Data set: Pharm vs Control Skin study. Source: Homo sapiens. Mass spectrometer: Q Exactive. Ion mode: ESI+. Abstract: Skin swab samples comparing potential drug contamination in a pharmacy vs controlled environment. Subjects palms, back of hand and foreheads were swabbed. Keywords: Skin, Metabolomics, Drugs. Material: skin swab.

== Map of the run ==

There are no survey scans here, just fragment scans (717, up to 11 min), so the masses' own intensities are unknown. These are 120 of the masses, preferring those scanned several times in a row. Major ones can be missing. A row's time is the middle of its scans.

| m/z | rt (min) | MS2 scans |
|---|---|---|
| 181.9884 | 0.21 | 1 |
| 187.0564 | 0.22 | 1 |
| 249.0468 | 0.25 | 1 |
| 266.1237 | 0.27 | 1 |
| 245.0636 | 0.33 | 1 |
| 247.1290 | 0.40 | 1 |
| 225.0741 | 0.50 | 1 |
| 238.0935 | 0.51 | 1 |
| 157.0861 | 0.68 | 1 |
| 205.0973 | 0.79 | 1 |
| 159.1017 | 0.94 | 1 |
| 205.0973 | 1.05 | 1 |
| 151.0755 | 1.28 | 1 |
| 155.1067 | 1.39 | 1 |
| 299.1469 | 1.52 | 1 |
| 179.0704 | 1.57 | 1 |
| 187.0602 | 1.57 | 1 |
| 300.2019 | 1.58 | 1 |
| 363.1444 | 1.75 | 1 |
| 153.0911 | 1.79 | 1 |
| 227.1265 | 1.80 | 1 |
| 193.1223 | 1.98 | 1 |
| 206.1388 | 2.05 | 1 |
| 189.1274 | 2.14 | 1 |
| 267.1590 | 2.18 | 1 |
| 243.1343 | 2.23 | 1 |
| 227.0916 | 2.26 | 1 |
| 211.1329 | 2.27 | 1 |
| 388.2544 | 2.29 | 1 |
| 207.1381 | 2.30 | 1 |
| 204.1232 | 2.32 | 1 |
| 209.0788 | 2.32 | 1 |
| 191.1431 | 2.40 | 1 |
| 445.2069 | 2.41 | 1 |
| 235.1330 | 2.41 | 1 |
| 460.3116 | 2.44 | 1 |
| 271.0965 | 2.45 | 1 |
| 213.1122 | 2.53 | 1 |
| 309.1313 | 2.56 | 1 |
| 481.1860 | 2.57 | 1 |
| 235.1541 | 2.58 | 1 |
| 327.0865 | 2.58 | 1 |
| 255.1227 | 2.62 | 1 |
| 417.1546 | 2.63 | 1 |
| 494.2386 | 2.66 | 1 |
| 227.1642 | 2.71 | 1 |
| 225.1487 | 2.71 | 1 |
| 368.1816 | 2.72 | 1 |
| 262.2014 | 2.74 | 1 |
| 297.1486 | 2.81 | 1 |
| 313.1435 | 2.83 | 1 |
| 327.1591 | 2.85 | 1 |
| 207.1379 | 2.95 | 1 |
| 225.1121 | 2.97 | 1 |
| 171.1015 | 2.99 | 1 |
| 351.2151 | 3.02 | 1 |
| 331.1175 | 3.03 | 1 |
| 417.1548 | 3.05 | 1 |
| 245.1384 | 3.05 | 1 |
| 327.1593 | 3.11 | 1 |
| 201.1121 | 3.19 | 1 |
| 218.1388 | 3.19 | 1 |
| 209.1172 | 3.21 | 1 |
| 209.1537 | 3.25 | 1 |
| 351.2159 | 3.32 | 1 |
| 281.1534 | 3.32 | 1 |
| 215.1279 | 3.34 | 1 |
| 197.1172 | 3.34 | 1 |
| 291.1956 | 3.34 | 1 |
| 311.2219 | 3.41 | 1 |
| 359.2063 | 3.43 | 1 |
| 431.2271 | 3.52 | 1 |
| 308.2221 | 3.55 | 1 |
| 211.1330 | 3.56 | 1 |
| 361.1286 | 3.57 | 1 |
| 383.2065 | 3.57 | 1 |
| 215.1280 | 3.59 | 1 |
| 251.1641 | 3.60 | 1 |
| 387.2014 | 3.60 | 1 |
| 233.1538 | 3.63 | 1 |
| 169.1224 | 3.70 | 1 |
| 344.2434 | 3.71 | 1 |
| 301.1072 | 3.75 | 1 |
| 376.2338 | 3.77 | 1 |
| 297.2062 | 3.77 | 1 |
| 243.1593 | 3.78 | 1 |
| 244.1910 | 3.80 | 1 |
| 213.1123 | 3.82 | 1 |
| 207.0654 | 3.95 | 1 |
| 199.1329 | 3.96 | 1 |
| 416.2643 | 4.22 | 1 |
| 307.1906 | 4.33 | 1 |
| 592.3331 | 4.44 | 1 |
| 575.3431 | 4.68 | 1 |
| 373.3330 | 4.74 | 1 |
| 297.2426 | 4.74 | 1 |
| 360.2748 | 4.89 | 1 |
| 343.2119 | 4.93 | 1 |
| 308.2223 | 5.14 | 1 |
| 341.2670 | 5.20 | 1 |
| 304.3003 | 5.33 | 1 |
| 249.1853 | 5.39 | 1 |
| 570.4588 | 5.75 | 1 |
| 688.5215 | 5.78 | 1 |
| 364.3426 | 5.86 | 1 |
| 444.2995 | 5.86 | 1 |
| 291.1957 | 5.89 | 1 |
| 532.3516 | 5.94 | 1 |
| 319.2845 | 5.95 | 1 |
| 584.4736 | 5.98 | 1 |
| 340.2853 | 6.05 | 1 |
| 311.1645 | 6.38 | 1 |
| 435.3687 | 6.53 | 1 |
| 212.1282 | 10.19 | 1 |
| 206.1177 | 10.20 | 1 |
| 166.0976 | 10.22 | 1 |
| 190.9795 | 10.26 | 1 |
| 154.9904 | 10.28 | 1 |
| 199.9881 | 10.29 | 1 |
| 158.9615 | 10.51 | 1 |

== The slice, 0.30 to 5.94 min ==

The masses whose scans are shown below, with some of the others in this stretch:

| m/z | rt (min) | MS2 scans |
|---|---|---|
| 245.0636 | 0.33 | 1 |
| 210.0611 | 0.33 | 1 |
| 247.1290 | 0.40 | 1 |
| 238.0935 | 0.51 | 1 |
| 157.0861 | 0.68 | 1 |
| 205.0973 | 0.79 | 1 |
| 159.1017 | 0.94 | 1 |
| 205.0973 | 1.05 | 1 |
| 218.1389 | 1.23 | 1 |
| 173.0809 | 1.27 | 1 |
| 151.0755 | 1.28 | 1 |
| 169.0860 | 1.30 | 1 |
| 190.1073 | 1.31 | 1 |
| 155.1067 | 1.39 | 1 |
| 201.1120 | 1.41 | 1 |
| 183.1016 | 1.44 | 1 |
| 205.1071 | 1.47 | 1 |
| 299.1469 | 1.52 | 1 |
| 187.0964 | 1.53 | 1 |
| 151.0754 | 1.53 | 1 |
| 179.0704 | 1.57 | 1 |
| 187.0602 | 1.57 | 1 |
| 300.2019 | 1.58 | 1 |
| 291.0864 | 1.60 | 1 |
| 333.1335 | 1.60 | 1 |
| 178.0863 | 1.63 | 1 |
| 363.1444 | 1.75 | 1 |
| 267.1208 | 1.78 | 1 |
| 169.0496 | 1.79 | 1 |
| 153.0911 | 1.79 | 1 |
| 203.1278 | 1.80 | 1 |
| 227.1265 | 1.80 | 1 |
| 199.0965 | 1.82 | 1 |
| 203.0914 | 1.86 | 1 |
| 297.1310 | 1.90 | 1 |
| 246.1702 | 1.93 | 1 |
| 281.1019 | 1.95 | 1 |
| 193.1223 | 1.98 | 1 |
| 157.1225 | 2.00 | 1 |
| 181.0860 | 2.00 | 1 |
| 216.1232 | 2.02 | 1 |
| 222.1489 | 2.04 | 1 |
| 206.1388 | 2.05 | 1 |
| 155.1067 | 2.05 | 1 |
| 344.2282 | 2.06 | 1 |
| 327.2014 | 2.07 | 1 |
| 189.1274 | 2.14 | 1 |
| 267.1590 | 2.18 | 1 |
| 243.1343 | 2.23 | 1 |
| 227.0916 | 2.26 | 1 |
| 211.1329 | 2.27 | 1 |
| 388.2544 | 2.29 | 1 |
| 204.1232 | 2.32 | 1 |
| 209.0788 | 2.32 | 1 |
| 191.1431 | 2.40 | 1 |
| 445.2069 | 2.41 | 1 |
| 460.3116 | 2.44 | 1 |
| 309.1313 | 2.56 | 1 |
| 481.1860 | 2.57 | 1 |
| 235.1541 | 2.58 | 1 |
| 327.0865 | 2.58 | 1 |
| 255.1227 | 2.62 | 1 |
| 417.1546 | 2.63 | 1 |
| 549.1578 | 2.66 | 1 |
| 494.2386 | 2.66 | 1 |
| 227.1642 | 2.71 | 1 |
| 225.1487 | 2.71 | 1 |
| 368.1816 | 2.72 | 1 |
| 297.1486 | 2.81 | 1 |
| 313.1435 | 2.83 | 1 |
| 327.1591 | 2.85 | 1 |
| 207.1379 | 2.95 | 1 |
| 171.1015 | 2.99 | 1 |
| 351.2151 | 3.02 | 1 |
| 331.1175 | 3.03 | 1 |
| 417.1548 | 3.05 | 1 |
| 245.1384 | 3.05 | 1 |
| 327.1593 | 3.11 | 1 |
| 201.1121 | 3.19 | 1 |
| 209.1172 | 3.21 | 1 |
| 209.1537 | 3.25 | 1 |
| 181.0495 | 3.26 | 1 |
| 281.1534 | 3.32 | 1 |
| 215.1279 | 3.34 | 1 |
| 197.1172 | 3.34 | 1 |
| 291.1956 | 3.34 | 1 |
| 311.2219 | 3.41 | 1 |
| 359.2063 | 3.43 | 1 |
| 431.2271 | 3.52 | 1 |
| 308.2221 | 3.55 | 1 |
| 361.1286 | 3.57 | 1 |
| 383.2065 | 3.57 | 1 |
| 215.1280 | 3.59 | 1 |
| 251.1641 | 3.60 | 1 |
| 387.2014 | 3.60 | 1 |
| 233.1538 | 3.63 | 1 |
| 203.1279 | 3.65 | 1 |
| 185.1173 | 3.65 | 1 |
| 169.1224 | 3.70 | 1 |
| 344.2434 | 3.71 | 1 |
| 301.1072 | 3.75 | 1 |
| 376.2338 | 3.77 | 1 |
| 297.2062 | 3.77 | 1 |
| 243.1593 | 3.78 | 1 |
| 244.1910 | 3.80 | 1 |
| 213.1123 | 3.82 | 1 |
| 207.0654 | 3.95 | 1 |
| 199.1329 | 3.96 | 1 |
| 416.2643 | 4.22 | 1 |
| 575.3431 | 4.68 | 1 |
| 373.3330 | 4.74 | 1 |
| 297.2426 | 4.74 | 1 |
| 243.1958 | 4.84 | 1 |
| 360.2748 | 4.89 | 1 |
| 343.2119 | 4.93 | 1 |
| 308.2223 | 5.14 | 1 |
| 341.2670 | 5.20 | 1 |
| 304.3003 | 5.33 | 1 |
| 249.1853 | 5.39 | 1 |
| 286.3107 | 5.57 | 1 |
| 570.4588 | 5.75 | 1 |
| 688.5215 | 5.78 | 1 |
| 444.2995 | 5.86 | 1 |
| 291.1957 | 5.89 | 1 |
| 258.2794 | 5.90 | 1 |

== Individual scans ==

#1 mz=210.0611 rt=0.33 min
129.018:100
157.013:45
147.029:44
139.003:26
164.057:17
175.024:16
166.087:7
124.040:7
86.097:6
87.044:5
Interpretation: The ion is C6H12NO7+. Estimated probability 1.00. Class: Carboxylic acids and derivatives.
Fragment ions: 87.044 C4H7O2+ | 129.018 C5H5O4+ | 147.029 C5H7O5+ (CH5NO2 lost) | 157.013 C6H5O5+ (2 H2O + NH3 lost) | 175.024 C6H7O6+ (H2O + NH3 lost)

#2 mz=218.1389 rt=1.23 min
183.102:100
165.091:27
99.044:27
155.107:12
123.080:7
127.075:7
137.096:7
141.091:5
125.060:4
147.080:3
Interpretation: C10H20NO4+; most likely C10H16O4 as [M+NH4]+. No structure assigned. Estimated probability 0.99.
Chance of each structure for C10H16O4 [M+NH4]+: 6,9-dioxo-decanoic acid, CC(=O)CCC(=O)CCCCC(=O)O (22%) | something else (78%)
Fragment ions: 99.044 C5H7O2+ | 123.080 C8H11O+ | 127.075 C7H11O2+ (C3H9NO2 lost) | 137.096 C9H13O+ | 141.091 C8H13O2+ (C2H7NO2 lost) | 155.107 C9H15O2+ (CH5NO2 lost) | 165.091 C10H13O2+ (2 H2O + NH3 lost) | 183.102 C10H15O3+ (H2O + NH3 lost)

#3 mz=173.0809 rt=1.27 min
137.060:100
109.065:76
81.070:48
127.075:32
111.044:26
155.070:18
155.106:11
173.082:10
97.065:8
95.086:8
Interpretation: The ion is C8H13O4+. Estimated probability 1.00.
Fragment ions: 81.070 C6H9+ (C2H4O4 lost) | 95.086 C7H11+ (CH2O4 lost) | 97.065 C6H9O+ (C2H4O3 lost) | 109.065 C7H9O+ (CH2O2 + H2O lost) | 111.044 C6H7O2+ (C2H6O2 lost) | 127.075 C7H11O2+ (CH2O2 lost) | 137.060 C8H9O2+ (2 H2O lost) | 155.070 C8H11O3+ (H2O lost) | 173.082 C8H13O4+ precursor

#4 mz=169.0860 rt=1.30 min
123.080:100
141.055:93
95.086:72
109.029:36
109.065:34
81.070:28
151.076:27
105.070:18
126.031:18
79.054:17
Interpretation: The ion is C9H13O3+. Estimated probability 1.00.
Fragment ions: 79.054 C6H7+ (C3H6O3 lost) | 81.070 C6H9+ (C3H4O3 lost) | 95.086 C7H11+ (C2H2O3 lost) | 105.070 C8H9+ (CH2O2 + H2O lost) | 109.029 C6H5O2+ (C3H8O lost) | 109.065 C7H9O+ (C2H4O2 lost) | 123.080 C8H11O+ (CH2O2 lost) | 126.031 C6H6O3+• | 141.055 C7H9O3+ (C2H4 lost) | 151.076 C9H11O2+ (H2O lost)

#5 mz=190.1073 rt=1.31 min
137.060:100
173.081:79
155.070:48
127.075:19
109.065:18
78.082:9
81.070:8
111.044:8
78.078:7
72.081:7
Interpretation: The ion is C8H16NO4+. Estimated probability 1.00.
Fragment ions: 81.070 C6H9+ | 109.065 C7H9O+ | 111.044 C6H7O2+ | 127.075 C7H11O2+ (CH5NO2 lost) | 137.060 C8H9O2+ (2 H2O + NH3 lost) | 155.070 C8H11O3+ (H2O + NH3 lost) | 173.081 C8H13O4+ (NH3 lost)

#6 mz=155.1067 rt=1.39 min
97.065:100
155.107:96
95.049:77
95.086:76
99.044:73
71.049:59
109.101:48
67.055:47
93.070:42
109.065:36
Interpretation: The ion is C9H15O2+. Possibly formed in the source. Estimated probability 1.00.
Fragment ions: 67.055 C5H7+ (C4H8O2 lost) | 71.049 C4H7O+ (C5H8O lost) | 93.070 C7H9+ (C2H6O2 lost) | 95.049 C6H7O+ (C3H8O lost) | 95.086 C7H11+ (C2H4O2 lost) | 97.065 C6H9O+ (C3H6O lost) | 99.044 C5H7O2+ (C4H8 lost) | 109.065 C7H9O+ (C2H6O lost) | 109.101 C8H13+ (CH2O2 lost) | 155.107 C9H15O2+ precursor

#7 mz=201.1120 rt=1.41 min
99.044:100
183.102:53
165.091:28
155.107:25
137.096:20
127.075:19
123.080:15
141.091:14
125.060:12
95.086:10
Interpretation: C10H17O4+; most likely C10H16O4 as [M+H]+. No structure assigned. Estimated probability 0.92.
Chance of each structure for C10H16O4 [M+H]+: 6,9-dioxo-decanoic acid, CC(=O)CCC(=O)CCCCC(=O)O (31%) | something else (69%)
Fragment ions: 95.086 C7H11+ | 99.044 C5H7O2+ | 123.080 C8H11O+ (C2H6O3 lost) | 125.060 C7H9O2+ (C3H8O2 lost) | 127.075 C7H11O2+ (C3H6O2 lost) | 137.096 C9H13O+ (CH2O2 + H2O lost) | 141.091 C8H13O2+ (C2H4O2 lost) | 155.107 C9H15O2+ (CH2O2 lost) | 165.091 C10H13O2+ (2 H2O lost) | 183.102 C10H15O3+ (H2O lost)

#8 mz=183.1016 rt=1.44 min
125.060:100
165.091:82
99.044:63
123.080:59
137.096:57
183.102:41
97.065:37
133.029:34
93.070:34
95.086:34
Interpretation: The ion is C10H15O3+. Possibly formed in the source. Estimated probability 1.00.
Fragment ions: 93.070 C7H9+ (C3H6O3 lost) | 95.086 C7H11+ (C3H4O3 lost) | 97.065 C6H9O+ (C4H6O2 lost) | 99.044 C5H7O2+ (C5H8O lost) | 123.080 C8H11O+ (C2H4O2 lost) | 125.060 C7H9O2+ (C3H6O lost) | 137.096 C9H13O+ (CH2O2 lost) | 165.091 C10H13O2+ (H2O lost) | 183.102 C10H15O3+ precursor

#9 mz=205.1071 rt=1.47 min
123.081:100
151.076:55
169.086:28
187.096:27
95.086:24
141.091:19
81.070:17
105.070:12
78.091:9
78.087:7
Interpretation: C9H17O5+; most likely C9H16O5 as [M+H]+. No structure assigned. Estimated probability 0.95.
Fragment ions: 81.070 C6H9+ | 95.086 C7H11+ | 105.070 C8H9+ | 123.081 C8H11O+ | 141.091 C8H13O2+ (CH2O2 + H2O lost) | 151.076 C9H11O2+ (3 H2O lost) | 169.086 C9H13O3+ (2 H2O lost) | 187.096 C9H15O4+ (H2O lost)

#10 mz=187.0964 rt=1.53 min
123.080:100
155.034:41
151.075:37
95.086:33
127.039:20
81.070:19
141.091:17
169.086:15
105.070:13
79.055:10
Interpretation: Appears at about the same time as scan 9, and the two masses fit one molecule, C9H16O5, as [M+H]+ there and [M+H-H2O]+ here. The ion is then C9H15O4+.
Fragment ions: 79.055 C6H7+ | 81.070 C6H9+ | 95.086 C7H11+ (C2H4O4 lost) | 105.070 C8H9+ | 123.080 C8H11O+ (CH2O2 + H2O lost) | 127.039 C6H7O3+ (C3H8O lost) | 141.091 C8H13O2+ (CH2O2 lost) | 151.075 C9H11O2+ (2 H2O lost) | 169.086 C9H13O3+ (H2O lost)

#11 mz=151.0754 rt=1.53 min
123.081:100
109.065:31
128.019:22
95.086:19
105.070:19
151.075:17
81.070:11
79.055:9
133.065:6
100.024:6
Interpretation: The ion is C9H11O2+. Estimated probability 1.00.
Fragment ions: 79.055 C6H7+ (C3H4O2 lost) | 81.070 C6H9+ (C3H2O2 lost) | 95.086 C7H11+ (C2O2 lost) | 105.070 C8H9+ (CH2O2 lost) | 109.065 C7H9O+ (C2H2O lost) | 123.081 C8H11O+ (CO lost) | 133.065 C9H9O+ (H2O lost) | 151.075 C9H11O2+ precursor

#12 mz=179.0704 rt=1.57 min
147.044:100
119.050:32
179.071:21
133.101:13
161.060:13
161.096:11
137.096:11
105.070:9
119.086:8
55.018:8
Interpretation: Tentatively Methyl 4-hydroxycinnamate, COC(=O)C=Cc1ccc(O)cc1 or a related isomer (C10H10O3, [M+H]+). Estimated probability 0.52.
Chance of each structure for C10H10O3 [M+H]+: Methyl 4-hydroxycinnamate, COC(=O)C=Cc1ccc(O)cc1 (38%) | Coniferyl aldehyde, COc1cc(C=CC=O)ccc1O (7%) | something else (55%)
Fragment ions: 55.018 C3H3O+ | 105.070 C8H9+ (C2H2O3 lost) | 119.050 C8H7O+ (C2H4O2 lost) | 147.044 C9H7O2+ (CH4O lost) | 161.060 C10H9O2+ (H2O lost) | 179.071 C10H11O3+ precursor

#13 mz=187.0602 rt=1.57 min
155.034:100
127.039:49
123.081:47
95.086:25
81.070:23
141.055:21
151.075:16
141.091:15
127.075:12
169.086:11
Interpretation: C8H11O5+; most likely C8H10O5 as [M+H]+. No structure assigned. Estimated probability 0.82.
Chance of each structure for C8H10O5 [M+H]+: methyl 2-(3-methoxy-5-oxo-2H-furan-2-yl)acetate, COC(=O)CC1OC(=O)C=C1OC (18%) | something else (82%)
Fragment ions: 81.070 C6H9+ | 127.039 C6H7O3+ (C2H4O2 lost) | 141.055 C7H9O3+ (CH2O2 lost) | 155.034 C7H7O4+ (CH4O lost)

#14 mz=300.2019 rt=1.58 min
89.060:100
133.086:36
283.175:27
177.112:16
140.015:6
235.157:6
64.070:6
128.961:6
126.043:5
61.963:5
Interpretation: Hexaethylene glycol, OCCOCCOCCOCCOCCOCCO; C12H26O7, [M+NH4]+. No standard was run. Estimated probability 0.92. Class: Organooxygen compounds.
Chance of each structure for C12H26O7 [M+NH4]+: Hexaethylene glycol, OCCOCCOCCOCCOCCOCCO (92%) | something else (8%)
Fragment ions: 89.060 C4H9O2+ from *CCOCCO | 133.086 C6H13O3+ from *CCOCCOCCO | 283.175 C12H27O7+ (NH3 lost)

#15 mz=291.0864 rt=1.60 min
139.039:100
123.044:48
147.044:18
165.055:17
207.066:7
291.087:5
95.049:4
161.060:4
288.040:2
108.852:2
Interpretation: Putatively epicatechin (C15H14O6, [M+H]+): Oc1cc(O)c2c(c1)OC(c1ccc(O)c(O)c1)C(O)C2 Ambiguous: 3`,4,4`,5,7-Pentahydroxyflavan (Oc1cc(O)c2c(c1)OC(c1ccc(O)c(O)c1)CC2O) fits too.
Fragment ions: 123.044 C7H7O2+ | 139.039 C7H7O3+ | 147.044 C9H7O2+ | 161.060 C10H9O2+ | 165.055 C9H9O3+ | 291.087 C15H15O6+ precursor

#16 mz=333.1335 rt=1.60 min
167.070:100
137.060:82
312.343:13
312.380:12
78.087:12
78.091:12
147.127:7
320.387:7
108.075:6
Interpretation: Ion formula probably C18H21O6+. Estimated probability 0.86.
Fragment ions: 137.060 C8H9O2+ | 167.070 C9H11O3+

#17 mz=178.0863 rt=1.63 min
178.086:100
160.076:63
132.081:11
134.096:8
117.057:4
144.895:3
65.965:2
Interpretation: C10H12NO2+; most likely C10H11NO2 as [M+H]+. No structure assigned. Estimated probability 0.89.
Chance of each structure for C10H11NO2 [M+H]+: CN1CC23CC1C=CC2=CC(=O)O3 (6%) | 3-(methylaminomethyl)-3H-2-benzofuran-1-one, CNCC1OC(=O)c2ccccc21 (6%) | something else (88%)
Fragment ions: 132.081 C9H10N+ (CH2O2 lost) | 134.096 C9H12N+ (CO2 lost) | 160.076 C10H10NO+ (H2O lost) | 178.086 C10H12NO2+ precursor

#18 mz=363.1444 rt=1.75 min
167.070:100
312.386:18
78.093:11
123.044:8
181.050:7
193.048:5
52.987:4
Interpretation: C19H23O7+; most likely C19H22O7 as [M+H]+. No structure assigned. Estimated probability 0.97.
Fragment ions: 123.044 C7H7O2+ | 167.070 C9H11O3+ | 181.050 C9H9O4+

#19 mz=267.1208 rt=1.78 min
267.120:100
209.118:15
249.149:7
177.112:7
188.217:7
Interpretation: Ion formula probably C12H20NaO5+. A better scan would help confirm this. Estimated probability 0.76.
Fragment ions: 177.112 C8H17O4+ (C4H3NaO lost) | 209.118 C12H17O3+ | 267.120 C12H20NaO5+ precursor

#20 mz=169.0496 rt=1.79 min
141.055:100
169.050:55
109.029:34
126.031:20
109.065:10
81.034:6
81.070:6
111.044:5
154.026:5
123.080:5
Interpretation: The ion is C8H9O4+. Estimated probability 1.00.
Fragment ions: 81.034 C5H5O+ (C3H4O3 lost) | 81.070 C6H9+ (C2O4 lost) | 109.029 C6H5O2+ (C2H4O2 lost) | 111.044 C6H7O2+ (C2H2O2 lost) | 126.031 C6H6O3+• | 141.055 C7H9O3+ (CO lost) | 169.050 C8H9O4+ precursor

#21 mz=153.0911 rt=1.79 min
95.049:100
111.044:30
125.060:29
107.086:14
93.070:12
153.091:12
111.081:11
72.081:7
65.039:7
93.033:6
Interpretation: The ion is C9H13O2+. Estimated probability 1.00.
Fragment ions: 65.039 C5H5+ (C4H8O2 lost) | 93.033 C6H5O+ (C3H8O lost) | 93.070 C7H9+ (C2H4O2 lost) | 95.049 C6H7O+ (C3H6O lost) | 107.086 C8H11+ (CH2O2 lost) | 111.044 C6H7O2+ (C3H6 lost) | 111.081 C7H11O+ (C2H2O lost) | 125.060 C7H9O2+ (C2H4 lost) | 153.091 C9H13O2+ precursor

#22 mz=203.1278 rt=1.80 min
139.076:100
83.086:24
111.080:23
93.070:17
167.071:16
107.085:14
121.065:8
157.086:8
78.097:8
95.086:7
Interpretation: Tentatively Sebacic acid, O=C(O)CCCCCCCCC(=O)O or a related isomer (C10H18O4, [M+H]+). Estimated probability 0.52.
Chance of each structure for C10H18O4 [M+H]+: Sebacic acid, O=C(O)CCCCCCCCC(=O)O (43%) | something else (57%)
Fragment ions: 83.086 C6H11+ | 93.070 C7H9+ | 95.086 C7H11+ | 107.085 C8H11+ | 111.080 C7H11O+ (C3H8O3 lost) | 121.065 C8H9O+ | 139.076 C8H11O2+ | 157.086 C8H13O3+ (C2H6O lost)

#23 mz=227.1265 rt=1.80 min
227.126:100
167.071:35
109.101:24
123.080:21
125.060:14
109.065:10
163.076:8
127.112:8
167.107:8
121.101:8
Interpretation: Neutral losses: C2H4O2 to 167.107. By mass alone: 167.071 C9H11O3+, 127.112 C8H15O+, 125.060 C7H9O2+, 123.080 C8H11O+, 121.101 C9H13+, 109.101 C8H13+, 109.065 C7H9O+.

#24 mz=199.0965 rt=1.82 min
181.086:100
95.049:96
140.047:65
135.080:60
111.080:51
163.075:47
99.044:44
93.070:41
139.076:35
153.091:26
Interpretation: C10H15O4+; most likely C10H14O4 as [M+H]+. No structure assigned. Estimated probability 0.85.
Fragment ions: 93.070 C7H9+ | 95.049 C6H7O+ | 99.044 C5H7O2+ | 111.080 C7H11O+ (C3H4O3 lost) | 135.080 C9H11O+ (CH2O2 + H2O lost) | 139.076 C8H11O2+ (C2H4O2 lost) | 140.047 C7H8O3+• | 153.091 C9H13O2+ (CH2O2 lost) | 163.075 C10H11O2+ (2 H2O lost) | 181.086 C10H13O3+ (H2O lost)

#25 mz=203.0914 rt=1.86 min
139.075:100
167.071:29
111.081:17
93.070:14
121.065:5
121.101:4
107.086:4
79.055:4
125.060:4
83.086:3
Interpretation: The ion is C9H15O5+. Estimated probability 1.00.
Fragment ions: 93.070 C7H9+ | 107.086 C8H11+ (CH4O5 lost) | 111.081 C7H11O+ (C2H4O4 lost) | 121.065 C8H9O+ | 139.075 C8H11O2+ (CH2O2 + H2O lost) | 167.071 C9H11O3+ (2 H2O lost)

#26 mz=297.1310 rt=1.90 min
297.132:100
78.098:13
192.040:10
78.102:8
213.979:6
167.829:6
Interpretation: Ion formula probably C13H22NaO6+. Another ion of the same compound would help confirm this.

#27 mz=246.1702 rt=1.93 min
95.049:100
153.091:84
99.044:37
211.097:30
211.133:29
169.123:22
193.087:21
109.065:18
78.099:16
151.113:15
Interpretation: C12H24NO4+; most likely C12H20O4 as [M+NH4]+. No structure assigned. Estimated probability 0.95.
Chance of each structure for C12H20O4 [M+NH4]+: CC(=O)CCC(=O)CCCCCCC(=O)O (in silico) (11%) | something else (89%)
Fragment ions: 95.049 C6H7O+ | 99.044 C5H7O2+ | 109.065 C7H9O+ | 151.113 C10H15O+ | 153.091 C9H13O2+ | 169.123 C10H17O2+ (C2H7NO2 lost) | 211.133 C12H19O3+ (H2O + NH3 lost)

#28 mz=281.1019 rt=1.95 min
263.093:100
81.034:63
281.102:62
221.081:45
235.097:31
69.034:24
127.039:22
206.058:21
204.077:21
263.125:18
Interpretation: The ion is C14H17O6+. Estimated probability 0.96.
Fragment ions: 69.034 C4H5O+ | 81.034 C5H5O+ | 127.039 C6H7O3+ | 204.077 C12H12O3+• | 206.058 C11H10O4+• | 221.081 C12H13O4+ (C2H4O2 lost) | 235.097 C13H15O4+ (CH2O2 lost) | 281.102 C14H17O6+ precursor

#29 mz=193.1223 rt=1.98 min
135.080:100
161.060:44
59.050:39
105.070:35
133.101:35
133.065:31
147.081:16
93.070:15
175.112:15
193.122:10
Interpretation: The ion is C12H17O2+. Estimated probability 0.99.
Fragment ions: 59.050 C3H7O+ | 93.070 C7H9+ | 105.070 C8H9+ (C4H8O2 lost) | 133.065 C9H9O+ (C3H8O lost) | 133.101 C10H13+ (C2H4O2 lost) | 135.080 C9H11O+ (C3H6O lost) | 147.081 C10H11O+ (C2H6O lost) | 175.112 C12H15O+ (H2O lost) | 193.122 C12H17O2+ precursor

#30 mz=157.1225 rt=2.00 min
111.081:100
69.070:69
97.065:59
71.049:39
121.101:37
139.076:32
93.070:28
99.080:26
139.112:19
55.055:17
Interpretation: C9H17O2+; most likely C9H16O2 as [M+H]+. No structure assigned. Estimated probability 0.98.
Chance of each structure for C9H16O2 [M+H]+: 2-methyloctane-4,5-dione, CCCC(=O)C(=O)CC(C)C (8%) | 4-Hydroxynonenal, CCCCCC(O)C=CC=O (4%) | something else (88%)
Fragment ions: 55.055 C4H7+ | 69.070 C5H9+ (C4H8O2 lost) | 71.049 C4H7O+ (C5H10O lost) | 93.070 C7H9+ | 97.065 C6H9O+ (C3H8O lost) | 99.080 C6H11O+ (C3H6O lost) | 111.081 C7H11O+ (C2H6O lost) | 121.101 C9H13+ (2 H2O lost) | 139.112 C9H15O+ (H2O lost)

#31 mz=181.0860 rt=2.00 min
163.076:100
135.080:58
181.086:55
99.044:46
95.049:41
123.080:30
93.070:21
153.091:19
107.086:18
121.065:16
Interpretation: The ion is C10H13O3+. Possibly formed in the source. Estimated probability 1.00.
Fragment ions: 93.070 C7H9+ (C3H4O3 lost) | 95.049 C6H7O+ (C4H6O2 lost) | 99.044 C5H7O2+ (C5H6O lost) | 107.086 C8H11+ (C2H2O3 lost) | 121.065 C8H9O+ (C2H4O2 lost) | 123.080 C8H11O+ (C2H2O2 lost) | 135.080 C9H11O+ (CH2O2 lost) | 153.091 C9H13O2+ (CO lost) | 163.076 C10H11O2+ (H2O lost) | 181.086 C10H13O3+ precursor

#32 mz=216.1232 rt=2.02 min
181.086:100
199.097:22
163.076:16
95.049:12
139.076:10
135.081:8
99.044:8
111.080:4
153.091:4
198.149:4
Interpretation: The ion is C10H18NO4+. Estimated probability 1.00.
Fragment ions: 95.049 C6H7O+ | 99.044 C5H7O2+ | 111.080 C7H11O+ | 135.081 C9H11O+ | 139.076 C8H11O2+ (C2H7NO2 lost) | 163.076 C10H11O2+ (2 H2O + NH3 lost) | 181.086 C10H13O3+ (H2O + NH3 lost) | 199.097 C10H15O4+ (NH3 lost)

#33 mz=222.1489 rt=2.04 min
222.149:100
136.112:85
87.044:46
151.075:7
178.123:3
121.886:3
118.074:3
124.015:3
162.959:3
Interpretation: The ion is C13H20NO2+. Estimated probability 1.00.
Fragment ions: 87.044 C4H7O2+ | 136.112 C9H14N+ (C4H6O2 lost) | 151.075 C9H11O2+ (C4H9N lost) | 222.149 C13H20NO2+ precursor

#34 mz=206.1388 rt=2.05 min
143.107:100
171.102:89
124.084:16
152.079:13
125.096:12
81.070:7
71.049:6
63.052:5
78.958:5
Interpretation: C9H20NO4+; most likely C9H16O4 as [M+NH4]+. No structure assigned. Estimated probability 0.98.
Chance of each structure for C9H16O4 [M+NH4]+: 2-hydroxy-7-methyl-6-oxooctanoic acid, CC(C)C(=O)CCCC(O)C(=O)O (5%) | 2-propan-2-ylhexanedioic acid, CC(C)C(CCCC(=O)O)C(=O)O (5%) | Azelaic acid, O=C(O)CCCCCCCC(=O)O (4%) | 2-hydroxy-3-methyl-3-(oxolan-2-yl)butanoic acid, CC(C)(C1CCCO1)C(O)C(=O)O (3%) | 2-hydroxy-5-methyl-2-(2-oxoethyl)hexanoic acid, CC(C)CCC(O)(CC=O)C(=O)O (3%) | something else (80%)
Fragment ions: 71.049 C4H7O+ | 81.070 C6H9+ | 125.096 C8H13O+ | 143.107 C8H15O2+ (CH5NO2 lost) | 171.102 C9H15O3+ (H2O + NH3 lost)

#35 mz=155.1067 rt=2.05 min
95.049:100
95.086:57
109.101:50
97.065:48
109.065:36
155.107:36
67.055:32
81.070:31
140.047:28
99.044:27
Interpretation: The ion is C9H15O2+. Estimated probability 1.00.
Fragment ions: 67.055 C5H7+ (C4H8O2 lost) | 81.070 C6H9+ (C3H6O2 lost) | 95.049 C6H7O+ (C3H8O lost) | 95.086 C7H11+ (C2H4O2 lost) | 97.065 C6H9O+ (C3H6O lost) | 99.044 C5H7O2+ (C4H8 lost) | 109.065 C7H9O+ (C2H6O lost) | 109.101 C8H13+ (CH2O2 lost) | 155.107 C9H15O2+ precursor

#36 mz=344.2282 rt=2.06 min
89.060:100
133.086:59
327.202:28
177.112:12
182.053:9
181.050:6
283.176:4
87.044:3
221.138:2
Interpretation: heptaethylene glycol, OCCOCCOCCOCCOCCOCCOCCO; C14H30O8, [M+NH4]+. No standard was run. Estimated probability 0.96. Class: Organooxygen compounds.
Chance of each structure for C14H30O8 [M+NH4]+: heptaethylene glycol, OCCOCCOCCOCCOCCOCCOCCO (96%) | something else (4%)
Fragment ions: 89.060 C4H9O2+ from *CCOCCO | 133.086 C6H13O3+ from *CCOCCOCCO | 177.112 C8H17O4+ from *CCOCCOCCOCCO | 327.202 C14H31O8+ (NH3 lost)

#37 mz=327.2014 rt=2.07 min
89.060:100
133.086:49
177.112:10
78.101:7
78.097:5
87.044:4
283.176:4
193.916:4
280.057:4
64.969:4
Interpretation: Elutes with scan 36, and together they fit one molecule, C14H30O8, as [M+NH4]+ there and [M+H]+ here. heptaethylene glycol, OCCOCCOCCOCCOCCOCCOCCO; C14H30O8, [M+H]+. No standard was run. Estimated probability 0.97. Class: Organooxygen compounds.
Chance of each structure for C14H30O8 [M+H]+: heptaethylene glycol, OCCOCCOCCOCCOCCOCCOCCO (97%) | something else (3%)
Fragment ions: 87.044 C4H7O2+ | 89.060 C4H9O2+ from *CCOCCO | 133.086 C6H13O3+ from *CCOCCOCCO | 177.112 C8H17O4+ from *CCOCCOCCOCCO | 283.176 C12H27O7+ (C2H4O lost)

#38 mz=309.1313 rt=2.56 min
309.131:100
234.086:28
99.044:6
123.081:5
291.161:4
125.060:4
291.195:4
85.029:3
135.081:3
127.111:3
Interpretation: C14H22NaO6+; most likely C14H22O6 as [M+Na]+. No structure assigned. Estimated probability 0.94. Class: Benzene and substituted derivatives.
Chance of each structure for C14H22O6 [M+Na]+: COc1cc(CCCO)cc(OC)c1OC(CO)CO (52%) | something else (48%)
Fragment ions: 85.029 C4H5O2+ | 99.044 C5H7O2+ | 123.081 C8H11O+ | 125.060 C7H9O2+ | 127.111 C8H15O+ | 135.081 C9H11O+ | 234.086 C11H15NaO4+• | 309.131 C14H22NaO6+ precursor

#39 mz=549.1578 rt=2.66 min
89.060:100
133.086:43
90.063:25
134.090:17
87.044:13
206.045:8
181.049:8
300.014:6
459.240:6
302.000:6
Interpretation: C24H30NaO13+; most likely C24H30O13 as [M+Na]+. No structure assigned. Estimated probability 0.90.
Chance of each structure for C24H30O13 [M+Na]+: COc1cc(C(=O)OCC2OC(Oc3c(OC)cc(CO)cc3OC)C(O)C(O)C2O)cc(OC)c1O (in silico) (17%) | COc1cc(C(=O)OCC2OC(Oc3cc(OC)c(OC)c(OC)c3)C(O)C(O)C2O)cc(OC)c1O (5%) | something else (78%)
Fragment ions: 87.044 C4H7O2+ | 89.060 C4H9O2+ | 133.086 C6H13O3+ | 181.049 C9H9O4+

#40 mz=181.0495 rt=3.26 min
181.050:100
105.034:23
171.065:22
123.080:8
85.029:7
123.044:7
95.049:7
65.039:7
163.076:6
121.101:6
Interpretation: The ion is C9H9O4+. Possibly formed in the source. Estimated probability 1.00.
Fragment ions: 65.039 C5H5+ | 85.029 C4H5O2+ (C5H4O2 lost) | 95.049 C6H7O+ (C3H2O3 lost) | 105.034 C7H5O+ (C2H4O3 lost) | 123.044 C7H7O2+ (C2H2O2 lost) | 181.050 C9H9O4+ precursor

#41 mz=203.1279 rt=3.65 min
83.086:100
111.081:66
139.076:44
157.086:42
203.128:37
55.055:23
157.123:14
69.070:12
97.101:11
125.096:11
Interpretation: [M+H]+ of C10H18O4; best candidate, uncertain: 8-ethoxy-8-oxooctanoic acid, CCOC(=O)CCCCCCC(=O)O. Estimated probability 0.69. Class: Fatty Acyls.
Chance of each structure for C10H18O4 [M+H]+: 8-ethoxy-8-oxooctanoic acid, CCOC(=O)CCCCCCC(=O)O (69%) | Sebacic acid, O=C(O)CCCCCCCCC(=O)O (4%) | something else (27%)
Fragment ions: 55.055 C4H7+ | 69.070 C5H9+ | 83.086 C6H11+ | 97.101 C7H13+ | 111.081 C7H11O+ (C3H8O3 lost) | 125.096 C8H13O+ (C2H6O3 lost) | 139.076 C8H11O2+ | 157.086 C8H13O3+ (C2H6O lost) | 157.123 C9H17O2+ (CH2O2 lost) | 203.128 C10H19O4+ precursor

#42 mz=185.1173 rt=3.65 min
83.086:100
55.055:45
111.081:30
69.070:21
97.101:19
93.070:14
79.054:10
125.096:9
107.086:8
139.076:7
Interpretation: Comes out with scan 41, and the two masses fit one molecule, C10H18O4, as [M+H]+ there and [M+H-H2O]+ here. That would make the ion C10H17O3+.
Fragment ions: 55.055 C4H7+ | 69.070 C5H9+ | 79.054 C6H7+ | 83.086 C6H11+ | 93.070 C7H9+ (C3H8O3 lost) | 97.101 C7H13+ (C3H4O3 lost) | 107.086 C8H11+ (C2H6O3 lost) | 111.081 C7H11O+ (C3H6O2 lost) | 125.096 C8H13O+ (C2H4O2 lost) | 139.076 C8H11O2+ (C2H6O lost)

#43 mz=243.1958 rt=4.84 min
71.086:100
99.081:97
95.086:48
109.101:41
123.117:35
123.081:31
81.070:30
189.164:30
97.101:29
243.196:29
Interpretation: C14H27O3+; most likely C14H26O3 as [M+H]+. No structure assigned. Estimated probability 0.93.
Chance of each structure for C14H26O3 [M+H]+: 9-oxotetradecanoic acid, CCCCCC(=O)CCCCCCCC(=O)O (41%) | something else (59%)
Fragment ions: 71.086 C5H11+ | 81.070 C6H9+ | 95.086 C7H11+ | 97.101 C7H13+ | 99.081 C6H11O+ | 109.101 C8H13+ | 123.081 C8H11O+ | 123.117 C9H15+ | 189.164 C14H21+ (3 H2O lost) | 243.196 C14H27O3+ precursor

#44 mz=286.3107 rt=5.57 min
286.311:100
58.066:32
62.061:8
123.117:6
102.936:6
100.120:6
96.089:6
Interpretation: The ion is C18H40NO+. Estimated probability 0.98.
Fragment ions: 58.066 C3H8N+ | 62.061 C2H8NO+ | 123.117 C9H15+ | 286.311 C18H40NO+ precursor

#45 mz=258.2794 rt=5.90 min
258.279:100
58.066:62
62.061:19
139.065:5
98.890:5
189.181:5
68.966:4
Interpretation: The ion is C16H36NO+. Estimated probability 0.98.
Fragment ions: 58.066 C3H8N+ | 62.061 C2H8NO+ | 258.279 C16H36NO+ precursor

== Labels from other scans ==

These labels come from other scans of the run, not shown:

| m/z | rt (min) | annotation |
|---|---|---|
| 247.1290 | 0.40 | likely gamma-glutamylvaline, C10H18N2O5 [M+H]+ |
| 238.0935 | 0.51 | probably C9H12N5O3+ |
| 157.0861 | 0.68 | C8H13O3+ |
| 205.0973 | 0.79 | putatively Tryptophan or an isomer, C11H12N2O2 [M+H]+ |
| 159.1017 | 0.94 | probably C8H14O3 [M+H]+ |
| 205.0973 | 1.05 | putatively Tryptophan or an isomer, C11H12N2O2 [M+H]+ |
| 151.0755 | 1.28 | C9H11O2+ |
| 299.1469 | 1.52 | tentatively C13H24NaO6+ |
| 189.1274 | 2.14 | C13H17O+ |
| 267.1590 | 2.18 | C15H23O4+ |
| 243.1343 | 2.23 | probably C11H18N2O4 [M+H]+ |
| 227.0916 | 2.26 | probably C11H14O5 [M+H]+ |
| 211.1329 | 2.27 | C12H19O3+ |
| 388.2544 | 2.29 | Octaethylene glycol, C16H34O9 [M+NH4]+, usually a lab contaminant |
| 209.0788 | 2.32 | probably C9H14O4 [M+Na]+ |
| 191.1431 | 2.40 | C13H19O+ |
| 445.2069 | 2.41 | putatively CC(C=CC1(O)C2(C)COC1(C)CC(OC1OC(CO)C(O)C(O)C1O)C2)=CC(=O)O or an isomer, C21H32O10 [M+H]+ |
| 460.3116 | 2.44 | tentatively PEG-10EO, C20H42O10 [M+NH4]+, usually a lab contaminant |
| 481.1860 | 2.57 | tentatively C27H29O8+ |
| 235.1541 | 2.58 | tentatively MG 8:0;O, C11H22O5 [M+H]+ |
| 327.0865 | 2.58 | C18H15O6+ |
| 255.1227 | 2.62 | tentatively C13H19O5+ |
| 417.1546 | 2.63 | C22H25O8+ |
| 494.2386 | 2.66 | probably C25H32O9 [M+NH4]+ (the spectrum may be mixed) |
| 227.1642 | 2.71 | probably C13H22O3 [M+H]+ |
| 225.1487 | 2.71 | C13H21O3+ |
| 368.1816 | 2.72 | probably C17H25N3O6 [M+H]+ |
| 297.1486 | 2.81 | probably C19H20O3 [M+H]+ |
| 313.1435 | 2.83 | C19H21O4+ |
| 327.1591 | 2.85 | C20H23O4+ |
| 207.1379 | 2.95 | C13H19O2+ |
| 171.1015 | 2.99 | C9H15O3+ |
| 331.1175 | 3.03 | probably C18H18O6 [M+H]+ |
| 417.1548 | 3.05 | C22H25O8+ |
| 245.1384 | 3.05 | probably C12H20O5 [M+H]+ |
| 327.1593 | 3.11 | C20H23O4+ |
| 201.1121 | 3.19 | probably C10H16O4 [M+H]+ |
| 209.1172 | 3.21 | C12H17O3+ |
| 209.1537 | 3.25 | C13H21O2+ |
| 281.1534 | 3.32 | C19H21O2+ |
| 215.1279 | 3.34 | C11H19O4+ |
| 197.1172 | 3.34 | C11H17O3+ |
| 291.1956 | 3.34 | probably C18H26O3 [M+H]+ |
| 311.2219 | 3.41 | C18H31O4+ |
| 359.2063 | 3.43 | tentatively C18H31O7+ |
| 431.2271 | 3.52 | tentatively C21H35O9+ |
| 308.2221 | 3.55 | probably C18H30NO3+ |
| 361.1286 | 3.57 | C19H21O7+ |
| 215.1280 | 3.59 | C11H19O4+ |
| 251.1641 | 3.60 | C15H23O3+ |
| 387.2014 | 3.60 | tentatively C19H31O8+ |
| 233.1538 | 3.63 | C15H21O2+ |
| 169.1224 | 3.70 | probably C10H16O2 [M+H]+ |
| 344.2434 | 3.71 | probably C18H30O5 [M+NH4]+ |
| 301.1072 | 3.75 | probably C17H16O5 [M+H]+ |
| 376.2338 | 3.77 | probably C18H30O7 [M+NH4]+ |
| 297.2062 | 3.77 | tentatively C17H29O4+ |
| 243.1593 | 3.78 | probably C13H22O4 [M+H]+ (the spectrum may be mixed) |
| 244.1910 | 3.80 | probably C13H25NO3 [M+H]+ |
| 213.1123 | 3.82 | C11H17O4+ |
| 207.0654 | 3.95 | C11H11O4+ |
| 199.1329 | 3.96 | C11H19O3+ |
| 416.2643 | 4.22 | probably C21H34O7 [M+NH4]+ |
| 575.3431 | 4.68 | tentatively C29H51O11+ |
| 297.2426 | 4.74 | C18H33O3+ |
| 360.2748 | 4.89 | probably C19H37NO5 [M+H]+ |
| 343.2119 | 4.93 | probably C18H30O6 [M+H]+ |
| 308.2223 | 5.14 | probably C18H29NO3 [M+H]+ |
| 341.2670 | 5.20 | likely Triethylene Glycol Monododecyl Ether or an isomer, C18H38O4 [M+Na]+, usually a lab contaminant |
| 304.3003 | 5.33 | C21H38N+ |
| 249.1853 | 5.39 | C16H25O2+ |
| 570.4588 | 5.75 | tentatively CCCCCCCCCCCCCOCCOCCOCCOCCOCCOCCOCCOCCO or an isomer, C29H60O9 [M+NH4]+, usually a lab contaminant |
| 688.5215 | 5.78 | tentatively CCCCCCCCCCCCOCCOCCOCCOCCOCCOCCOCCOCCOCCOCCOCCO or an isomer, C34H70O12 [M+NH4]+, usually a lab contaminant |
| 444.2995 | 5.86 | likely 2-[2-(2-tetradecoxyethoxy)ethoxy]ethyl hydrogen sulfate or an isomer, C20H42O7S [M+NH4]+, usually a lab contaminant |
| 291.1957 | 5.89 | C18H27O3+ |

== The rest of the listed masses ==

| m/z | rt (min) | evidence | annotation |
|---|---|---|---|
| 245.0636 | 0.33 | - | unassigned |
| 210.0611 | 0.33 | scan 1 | C6H12NO7+ |
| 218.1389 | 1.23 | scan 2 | probably C10H16O4 [M+NH4]+ |
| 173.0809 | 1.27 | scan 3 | C8H13O4+ |
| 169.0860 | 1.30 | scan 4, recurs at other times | C9H13O3+ (perhaps background, or a peak's tail) |
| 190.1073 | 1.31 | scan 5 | C8H16NO4+ |
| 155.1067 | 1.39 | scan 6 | C9H15O2+ |
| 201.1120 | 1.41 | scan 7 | probably C10H16O4 [M+H]+ |
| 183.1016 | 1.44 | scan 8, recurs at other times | C10H15O3+ (perhaps background, or a peak's tail) |
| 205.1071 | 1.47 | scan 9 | probably C9H16O5 [M+H]+ |
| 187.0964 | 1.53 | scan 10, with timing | probably [M+H-H2O]+ of the molecule that gives 205.1071 (C9H16O5) |
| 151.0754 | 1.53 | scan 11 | C9H11O2+ |
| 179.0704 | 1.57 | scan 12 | tentatively Methyl 4-hydroxycinnamate or an isomer, C10H10O3 [M+H]+ |
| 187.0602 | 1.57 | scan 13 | probably C8H10O5 [M+H]+ |
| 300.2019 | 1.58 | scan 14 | Hexaethylene glycol, C12H26O7 [M+NH4]+, usually a lab contaminant |
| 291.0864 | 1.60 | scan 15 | putatively epicatechin or an isomer, C15H14O6 [M+H]+ |
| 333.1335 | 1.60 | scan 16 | tentatively C18H21O6+ |
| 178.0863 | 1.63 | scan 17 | probably C10H11NO2 [M+H]+ |
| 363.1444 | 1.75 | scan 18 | probably C19H22O7 [M+H]+ |
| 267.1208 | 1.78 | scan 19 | tentatively C12H20NaO5+ |
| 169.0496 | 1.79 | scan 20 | C8H9O4+ |
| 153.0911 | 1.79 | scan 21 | C9H13O2+ |
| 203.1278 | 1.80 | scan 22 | tentatively Sebacic acid or an isomer, C10H18O4 [M+H]+ |
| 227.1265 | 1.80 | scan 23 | unassigned |
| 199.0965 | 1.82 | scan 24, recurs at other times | probably C10H14O4 [M+H]+ (perhaps background, or a peak's tail) |
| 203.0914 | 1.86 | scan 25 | C9H15O5+ |
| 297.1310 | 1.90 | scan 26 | tentatively C13H22NaO6+ |
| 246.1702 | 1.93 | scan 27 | probably C12H20O4 [M+NH4]+ |
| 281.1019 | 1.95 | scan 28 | C14H17O6+ |
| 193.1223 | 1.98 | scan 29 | C12H17O2+ |
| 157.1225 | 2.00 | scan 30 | probably C9H16O2 [M+H]+ |
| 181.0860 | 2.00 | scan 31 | C10H13O3+ |
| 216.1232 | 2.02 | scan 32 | C10H18NO4+ |
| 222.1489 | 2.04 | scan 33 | C13H20NO2+ |
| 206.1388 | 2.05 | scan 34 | probably C9H16O4 [M+NH4]+ |
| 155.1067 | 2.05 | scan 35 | C9H15O2+ |
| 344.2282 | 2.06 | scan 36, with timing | probably [M+NH4]+ of the molecule that gives 327.2014 (heptaethylene glycol), usually a lab contaminant |
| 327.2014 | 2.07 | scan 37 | heptaethylene glycol, C14H30O8 [M+H]+, usually a lab contaminant |
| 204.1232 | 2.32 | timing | probably [M+NH4]+ of the molecule that gives 209.0788 (C9H14O4) |
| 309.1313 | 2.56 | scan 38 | probably C14H22O6 [M+Na]+ |
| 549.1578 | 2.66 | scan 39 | probably C24H30O13 [M+Na]+ |
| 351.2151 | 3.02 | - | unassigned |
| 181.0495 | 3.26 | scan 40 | C9H9O4+ |
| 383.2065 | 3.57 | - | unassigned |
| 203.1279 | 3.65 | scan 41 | tentatively 8-ethoxy-8-oxooctanoic acid, C10H18O4 [M+H]+ |
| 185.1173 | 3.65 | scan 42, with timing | probably [M+H-H2O]+ of the molecule that gives 203.1279 (tentatively 8-ethoxy-8-oxooctanoic acid) |
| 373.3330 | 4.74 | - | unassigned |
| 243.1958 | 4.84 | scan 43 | probably C14H26O3 [M+H]+ |
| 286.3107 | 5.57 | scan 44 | C18H40NO+ |
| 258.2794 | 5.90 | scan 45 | C16H36NO+ |

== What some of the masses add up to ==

- At 1.47 min, 2 masses probably come from one molecule, C9H16O5: 205.1071 [M+H]+ and 187.0964 [M+H-H2O]+.
- At 2.07 min, 2 masses probably come from one molecule, heptaethylene glycol (C14H30O8), usually a lab contaminant: 327.2014 [M+H]+ and 344.2282 [M+NH4]+.
- At 2.32 min, 2 masses probably come from one molecule, C9H14O4: 209.0788 [M+Na]+ and 204.1232 [M+NH4]+.
- At 3.65 min, 2 masses probably come from one molecule, tentatively 8-ethoxy-8-oxooctanoic acid (C10H18O4): 203.1279 [M+H]+ and 185.1173 [M+H-H2O]+.